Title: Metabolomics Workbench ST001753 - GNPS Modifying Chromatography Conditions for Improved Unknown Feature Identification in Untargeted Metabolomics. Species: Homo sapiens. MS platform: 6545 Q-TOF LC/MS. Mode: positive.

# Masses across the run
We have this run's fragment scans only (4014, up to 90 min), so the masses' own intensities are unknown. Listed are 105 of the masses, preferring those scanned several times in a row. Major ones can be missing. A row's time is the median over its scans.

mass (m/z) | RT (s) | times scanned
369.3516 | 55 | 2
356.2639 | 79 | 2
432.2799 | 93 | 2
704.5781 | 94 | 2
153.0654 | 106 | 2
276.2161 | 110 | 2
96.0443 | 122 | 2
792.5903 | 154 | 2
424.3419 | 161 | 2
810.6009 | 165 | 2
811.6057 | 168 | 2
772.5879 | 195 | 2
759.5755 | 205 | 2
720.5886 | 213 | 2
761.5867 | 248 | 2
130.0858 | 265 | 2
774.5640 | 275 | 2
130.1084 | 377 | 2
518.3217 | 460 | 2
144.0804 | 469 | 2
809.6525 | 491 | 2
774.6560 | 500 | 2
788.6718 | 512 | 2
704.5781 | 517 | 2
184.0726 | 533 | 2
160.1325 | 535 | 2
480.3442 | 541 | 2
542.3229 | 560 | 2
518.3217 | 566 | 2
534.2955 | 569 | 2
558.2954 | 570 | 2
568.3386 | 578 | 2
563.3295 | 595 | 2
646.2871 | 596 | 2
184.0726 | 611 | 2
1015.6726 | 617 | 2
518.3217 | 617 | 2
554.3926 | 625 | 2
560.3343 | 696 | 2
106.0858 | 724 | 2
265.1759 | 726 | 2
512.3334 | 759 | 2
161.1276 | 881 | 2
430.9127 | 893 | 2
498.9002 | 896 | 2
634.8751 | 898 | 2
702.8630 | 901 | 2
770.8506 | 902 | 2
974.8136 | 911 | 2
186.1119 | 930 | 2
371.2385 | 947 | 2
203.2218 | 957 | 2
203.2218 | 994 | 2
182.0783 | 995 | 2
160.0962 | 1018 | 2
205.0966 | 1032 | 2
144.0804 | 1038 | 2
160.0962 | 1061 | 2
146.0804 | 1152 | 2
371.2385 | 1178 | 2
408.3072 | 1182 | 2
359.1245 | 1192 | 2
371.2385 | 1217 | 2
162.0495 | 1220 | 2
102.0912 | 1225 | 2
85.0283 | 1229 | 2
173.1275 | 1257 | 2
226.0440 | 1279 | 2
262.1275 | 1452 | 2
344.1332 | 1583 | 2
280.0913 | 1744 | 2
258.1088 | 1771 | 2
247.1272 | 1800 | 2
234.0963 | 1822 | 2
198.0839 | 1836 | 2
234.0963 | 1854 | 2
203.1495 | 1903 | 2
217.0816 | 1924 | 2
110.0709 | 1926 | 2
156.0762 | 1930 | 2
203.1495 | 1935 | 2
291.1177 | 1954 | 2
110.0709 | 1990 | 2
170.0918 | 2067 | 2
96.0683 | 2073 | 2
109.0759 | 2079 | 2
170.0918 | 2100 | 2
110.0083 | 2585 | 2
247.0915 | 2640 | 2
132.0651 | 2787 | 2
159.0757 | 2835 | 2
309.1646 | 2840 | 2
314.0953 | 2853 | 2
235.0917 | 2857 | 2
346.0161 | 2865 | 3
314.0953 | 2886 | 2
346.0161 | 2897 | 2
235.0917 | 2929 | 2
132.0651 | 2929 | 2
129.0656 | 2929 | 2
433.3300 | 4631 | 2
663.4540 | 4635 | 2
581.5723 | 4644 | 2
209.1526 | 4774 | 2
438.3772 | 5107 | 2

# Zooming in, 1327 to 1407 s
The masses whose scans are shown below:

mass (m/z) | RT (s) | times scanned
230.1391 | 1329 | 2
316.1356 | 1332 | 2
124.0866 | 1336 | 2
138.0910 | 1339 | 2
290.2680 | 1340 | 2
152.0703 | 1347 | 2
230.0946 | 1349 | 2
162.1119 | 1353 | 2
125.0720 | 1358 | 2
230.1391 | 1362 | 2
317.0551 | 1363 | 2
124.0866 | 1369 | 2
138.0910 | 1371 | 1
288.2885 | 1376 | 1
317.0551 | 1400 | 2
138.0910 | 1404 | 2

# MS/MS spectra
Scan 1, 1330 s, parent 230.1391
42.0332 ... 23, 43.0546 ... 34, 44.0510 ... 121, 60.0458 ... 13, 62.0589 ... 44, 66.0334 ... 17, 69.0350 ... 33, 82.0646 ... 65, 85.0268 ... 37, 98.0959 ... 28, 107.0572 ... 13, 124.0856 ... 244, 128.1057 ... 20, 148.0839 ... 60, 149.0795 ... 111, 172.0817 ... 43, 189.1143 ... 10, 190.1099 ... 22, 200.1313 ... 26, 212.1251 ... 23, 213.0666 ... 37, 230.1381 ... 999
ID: Best ion formula, uncertain: C12H16N5+. The call may need more than this one scan.

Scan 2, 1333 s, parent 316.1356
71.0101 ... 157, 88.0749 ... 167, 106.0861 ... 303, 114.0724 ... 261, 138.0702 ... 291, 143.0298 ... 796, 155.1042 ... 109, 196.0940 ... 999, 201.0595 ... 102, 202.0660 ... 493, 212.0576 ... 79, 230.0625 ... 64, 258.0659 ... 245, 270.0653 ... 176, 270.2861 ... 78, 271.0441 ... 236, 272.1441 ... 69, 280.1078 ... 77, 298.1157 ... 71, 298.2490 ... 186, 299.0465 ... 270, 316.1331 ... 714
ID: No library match. No formula scored well. Small ions: 106.0861 C4H12NO2+, 88.0749 C4H10NO+.

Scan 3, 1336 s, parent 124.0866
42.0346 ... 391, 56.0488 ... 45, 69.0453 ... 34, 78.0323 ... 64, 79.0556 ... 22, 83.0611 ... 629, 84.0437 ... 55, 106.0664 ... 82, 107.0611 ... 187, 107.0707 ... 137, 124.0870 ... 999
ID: Fragment formulas: 107.0611 C6H7N2+, 83.0611 C4H7N2+, 69.0453 C3H5N2+, 56.0488 C3H6N+, 42.0346 C2H4N+. Composition C6H10N3+; not identified further.

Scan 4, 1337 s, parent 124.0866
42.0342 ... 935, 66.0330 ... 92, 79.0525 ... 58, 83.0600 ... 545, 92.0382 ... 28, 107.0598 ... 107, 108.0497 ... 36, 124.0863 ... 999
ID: Fragments: 107.0598 C6H7N2+, 83.0600 C4H7N2+, 42.0342 C2H4N+. Composition C6H10N3+; not identified further.

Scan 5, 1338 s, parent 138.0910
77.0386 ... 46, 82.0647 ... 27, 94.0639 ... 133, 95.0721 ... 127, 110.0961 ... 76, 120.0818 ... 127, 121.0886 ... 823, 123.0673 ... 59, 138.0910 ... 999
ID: Fragments: 110.0961 C7H12N+, 94.0639 C6H8N+. C8H12NO+; most likely C8H11NO as [M+H]+. No structure assigned.
Structure candidates, most likely first: 0.25 2,4,6-Trimethylpyridine 1-oxide, Cc1cc(C)[n+]([O-])c(C)c1 as [M+H]+ | 0.13 1-hydroxy-2,4,5-trimethylpyridin-1-ium, Cc1cc(C)[n+](O)cc1C as [M]+ | 0.09 1-hydroxy-2,3,6-trimethylpyridin-1-ium, Cc1ccc(C)[n+](O)c1C as [M]+ | 0.07 1-hydroxy-2,3,4-trimethylpyridin-1-ium, Cc1cc[n+](O)c(C)c1C as [M]+ | 0.04 2,3,5-trimethyl-1-oxidopyridin-1-ium, Cc1cc(C)c(C)[n+]([O-])c1 as [M+H]+ | 0.42 none of these

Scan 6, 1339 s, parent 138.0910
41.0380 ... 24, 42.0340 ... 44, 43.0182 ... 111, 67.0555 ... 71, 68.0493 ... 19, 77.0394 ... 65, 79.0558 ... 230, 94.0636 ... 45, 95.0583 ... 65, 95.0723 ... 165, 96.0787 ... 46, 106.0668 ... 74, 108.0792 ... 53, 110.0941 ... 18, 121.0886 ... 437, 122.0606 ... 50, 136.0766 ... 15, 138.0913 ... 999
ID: Best ion formula, uncertain: C8H12NO+. The call may need more than this one scan.
Structure candidates, most likely first: 0.12 2,4,6-Trimethylpyridine 1-oxide, Cc1cc(C)[n+]([O-])c(C)c1 as [M+H]+ | 0.06 1-hydroxy-3,4,5-trimethylpyridin-1-ium, Cc1c[n+](O)cc(C)c1C as [M]+ | 0.06 1-hydroxy-2,3,4-trimethylpyridin-1-ium, Cc1cc[n+](O)c(C)c1C as [M]+ | 0.06 1-hydroxy-2,3,6-trimethylpyridin-1-ium, Cc1ccc(C)[n+](O)c1C as [M]+ | 0.03 2,4,5-trimethyl-1-oxidopyridin-1-ium, Cc1cc(C)[n+]([O-])cc1C as [M+H]+ | 0.67 none of these

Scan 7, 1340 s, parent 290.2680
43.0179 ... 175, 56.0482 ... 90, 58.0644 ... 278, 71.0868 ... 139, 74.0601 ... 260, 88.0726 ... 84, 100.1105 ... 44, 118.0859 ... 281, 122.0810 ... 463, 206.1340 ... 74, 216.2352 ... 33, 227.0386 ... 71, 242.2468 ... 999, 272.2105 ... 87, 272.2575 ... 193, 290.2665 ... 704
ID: Assigned ions: 242.2468 C15H32NO+, 122.0810 C4H12NO3+, 118.0859 C5H12NO2+. C16H36NO3+; most likely C16H35NO3 as [M+H]+. No structure assigned.
Structure candidates for C16H35NO3 [M+H]+, most likely first: 0.49 N,N-bis(2-hydroxyethyl)dodecan-1-amine oxide, CCCCCCCCCCCC[N+]([O-])(CCO)CCO | 0.51 none of these

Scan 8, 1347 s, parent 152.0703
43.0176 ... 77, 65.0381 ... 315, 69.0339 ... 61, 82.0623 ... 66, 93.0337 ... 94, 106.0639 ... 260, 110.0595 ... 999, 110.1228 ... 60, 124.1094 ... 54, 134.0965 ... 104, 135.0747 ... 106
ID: Fragment formulas: 110.0595 C6H8NO+, 93.0337 C6H5O+, 69.0339 C4H5O+, 65.0381 C5H5+, 43.0176 C2H3O+. C8H10NO2+; most likely C8H9NO2 as [M+H]+. No structure assigned.
Structure candidates for C8H9NO2 [M+H]+, most likely first: 0.33 Acetaminophen, CC(=O)Nc1ccc(O)cc1 | 0.10 3-Acetamidophenol, CC(=O)Nc1cccc(O)c1 | 0.57 none of these

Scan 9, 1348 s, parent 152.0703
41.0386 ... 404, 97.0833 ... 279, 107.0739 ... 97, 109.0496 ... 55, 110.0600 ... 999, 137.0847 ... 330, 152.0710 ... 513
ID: Assigned product ions: 110.0600 C6H8NO+, 41.0386 C3H5+. C8H10NO2+; most likely C8H9NO2 as [M+H]+. No structure assigned.
Structure candidates for C8H9NO2 [M+H]+, most likely first: 0.30 3-Acetamidophenol, CC(=O)Nc1cccc(O)c1 | 0.70 none of these

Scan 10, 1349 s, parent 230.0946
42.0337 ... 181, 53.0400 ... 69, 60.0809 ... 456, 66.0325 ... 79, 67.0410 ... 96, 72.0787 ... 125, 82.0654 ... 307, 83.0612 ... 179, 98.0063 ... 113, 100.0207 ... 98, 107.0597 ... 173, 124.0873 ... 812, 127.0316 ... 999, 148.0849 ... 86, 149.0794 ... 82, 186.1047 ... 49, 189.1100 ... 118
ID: Fragment formulas: 127.0316 C5H7N2S+, 124.0873 C6H10N3+, 82.0654 C5H8N+, 60.0809 C3H10N+. Composition C9H16N3O2S+; not identified further.

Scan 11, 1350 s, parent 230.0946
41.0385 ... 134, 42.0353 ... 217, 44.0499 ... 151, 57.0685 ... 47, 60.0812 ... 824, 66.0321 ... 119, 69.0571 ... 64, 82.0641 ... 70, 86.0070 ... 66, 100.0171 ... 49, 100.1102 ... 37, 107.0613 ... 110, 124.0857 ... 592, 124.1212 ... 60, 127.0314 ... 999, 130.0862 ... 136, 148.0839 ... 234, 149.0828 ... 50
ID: Assigned ions: 130.0862 C6H12NO2+, 127.0314 C5H7N2S+, 82.0641 C5H8N+, 60.0812 C3H10N+, 44.0499 C2H6N+, 41.0385 C3H5+. Composition C9H16N3O2S+; not identified further.

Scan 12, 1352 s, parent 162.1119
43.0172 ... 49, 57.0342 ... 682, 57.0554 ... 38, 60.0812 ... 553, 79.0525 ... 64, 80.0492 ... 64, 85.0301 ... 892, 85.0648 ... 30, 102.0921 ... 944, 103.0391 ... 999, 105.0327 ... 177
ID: Assigned product ions: 103.0391 C4H7O3+, 102.0921 C5H12NO+. Composition C7H16NO3+; not identified further.

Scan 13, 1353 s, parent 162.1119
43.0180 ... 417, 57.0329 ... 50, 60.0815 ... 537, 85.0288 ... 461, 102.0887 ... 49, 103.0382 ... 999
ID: Assigned product ions: 103.0382 C4H7O3+, 85.0288 C4H5O2+, 60.0815 C3H10N+. Composition C7H16NO3+; not identified further.

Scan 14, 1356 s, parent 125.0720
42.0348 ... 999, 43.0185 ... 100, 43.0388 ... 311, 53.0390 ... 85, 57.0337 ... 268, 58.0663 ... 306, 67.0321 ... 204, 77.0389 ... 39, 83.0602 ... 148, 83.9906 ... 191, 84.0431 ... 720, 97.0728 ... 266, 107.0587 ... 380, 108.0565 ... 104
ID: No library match. No formula scored well. Small ions: 83.0602 C4H7N2+, 57.0337 C3H5O+, 53.0390 C4H5+, 43.0185 C2H3O+.

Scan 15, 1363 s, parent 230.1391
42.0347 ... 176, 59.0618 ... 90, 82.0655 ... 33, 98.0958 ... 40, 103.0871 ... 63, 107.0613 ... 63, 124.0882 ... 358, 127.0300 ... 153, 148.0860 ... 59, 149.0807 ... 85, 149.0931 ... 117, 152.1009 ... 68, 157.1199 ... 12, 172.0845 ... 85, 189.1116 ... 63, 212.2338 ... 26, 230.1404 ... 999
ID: Best ion formula, uncertain: C12H16N5+. The call may need more than this one scan.

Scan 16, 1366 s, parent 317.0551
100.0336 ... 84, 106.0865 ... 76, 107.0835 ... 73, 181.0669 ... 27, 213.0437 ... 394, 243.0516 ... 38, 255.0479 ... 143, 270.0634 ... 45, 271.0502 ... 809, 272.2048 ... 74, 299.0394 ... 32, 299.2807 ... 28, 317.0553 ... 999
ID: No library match. Formula candidates: C10H13N4O6S+ 0.11. Neutral losses: CH2O2 to 271.0502. Small ions: 106.0865 C4H12NO2+.

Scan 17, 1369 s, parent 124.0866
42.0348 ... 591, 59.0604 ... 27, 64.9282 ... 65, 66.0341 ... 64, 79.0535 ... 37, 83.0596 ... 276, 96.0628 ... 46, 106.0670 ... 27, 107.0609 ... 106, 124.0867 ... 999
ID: Composition C6H10N3+; not identified further. A better scan would help confirm this.

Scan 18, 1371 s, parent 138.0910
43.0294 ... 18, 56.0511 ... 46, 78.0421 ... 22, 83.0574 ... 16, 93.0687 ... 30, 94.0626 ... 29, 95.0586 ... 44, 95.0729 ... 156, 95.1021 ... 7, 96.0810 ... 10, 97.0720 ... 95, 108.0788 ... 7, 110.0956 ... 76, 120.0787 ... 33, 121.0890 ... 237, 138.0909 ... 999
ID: Best ion formula, uncertain: C8H12NO+. The call may need more than this one scan.

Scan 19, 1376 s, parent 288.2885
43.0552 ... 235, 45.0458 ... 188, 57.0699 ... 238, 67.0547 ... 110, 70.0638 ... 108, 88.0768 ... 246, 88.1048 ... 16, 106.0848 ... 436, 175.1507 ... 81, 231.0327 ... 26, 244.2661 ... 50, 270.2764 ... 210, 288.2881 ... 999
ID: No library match. No formula scored well. Small ions: 67.0547 C5H7+, 57.0699 C4H9+.

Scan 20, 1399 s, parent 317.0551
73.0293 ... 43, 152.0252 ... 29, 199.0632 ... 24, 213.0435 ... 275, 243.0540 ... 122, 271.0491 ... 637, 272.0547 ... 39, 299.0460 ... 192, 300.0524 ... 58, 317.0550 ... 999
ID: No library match. Formula candidates: C12H15Cl2N4O2+ 0.14. Neutral losses: H2O to 299.0460, CH2O2 to 271.0491, C2H2O3 to 243.0540.

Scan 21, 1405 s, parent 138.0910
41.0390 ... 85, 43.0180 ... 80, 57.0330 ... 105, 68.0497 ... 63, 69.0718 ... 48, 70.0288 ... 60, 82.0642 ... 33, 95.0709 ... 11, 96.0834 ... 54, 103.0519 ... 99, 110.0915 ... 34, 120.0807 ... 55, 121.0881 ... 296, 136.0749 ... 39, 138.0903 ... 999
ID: Assigned ions: 120.0807 C8H10N+, 70.0288 C3H4NO+, 68.0497 C4H6N+, 57.0330 C3H5O+, 43.0180 C2H3O+, 41.0390 C3H5+. Best ion formula, uncertain: C8H12NO+.
Structure candidates, most likely first: 0.07 1-hydroxy-2,3,6-trimethylpyridin-1-ium, Cc1ccc(C)[n+](O)c1C as [M]+ | 0.03 2,4,6-Trimethylpyridine 1-oxide, Cc1cc(C)[n+]([O-])c(C)c1 as [M+H]+ | 0.90 none of these

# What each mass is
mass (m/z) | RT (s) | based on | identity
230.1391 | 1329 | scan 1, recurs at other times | tentatively C12H16N5+ (perhaps background, or a peak's tail)
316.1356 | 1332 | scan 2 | unknown
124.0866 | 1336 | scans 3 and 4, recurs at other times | C6H10N3+ (perhaps background, or a peak's tail)
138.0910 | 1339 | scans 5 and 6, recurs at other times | probably C8H11NO [M+H]+ (perhaps background, or a peak's tail)
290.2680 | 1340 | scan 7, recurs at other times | probably C16H35NO3 [M+H]+ (perhaps background, or a peak's tail)
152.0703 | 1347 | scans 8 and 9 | probably C8H9NO2 [M+H]+
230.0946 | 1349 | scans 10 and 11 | C9H16N3O2S+
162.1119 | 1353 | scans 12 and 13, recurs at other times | C7H16NO3+ (perhaps background, or a peak's tail)
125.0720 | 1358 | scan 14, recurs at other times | unknown (perhaps background, or a peak's tail)
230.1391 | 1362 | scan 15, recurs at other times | tentatively C12H16N5+ (perhaps background, or a peak's tail)
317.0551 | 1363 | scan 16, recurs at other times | unknown (perhaps background, or a peak's tail)
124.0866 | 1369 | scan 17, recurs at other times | probably C6H10N3+ (perhaps background, or a peak's tail)
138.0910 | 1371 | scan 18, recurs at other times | tentatively C8H12NO+ (perhaps background, or a peak's tail)
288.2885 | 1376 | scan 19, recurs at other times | unknown (perhaps background, or a peak's tail)
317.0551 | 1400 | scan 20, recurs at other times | unknown (perhaps background, or a peak's tail)
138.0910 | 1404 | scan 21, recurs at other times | tentatively C8H12NO+ (perhaps background, or a peak's tail)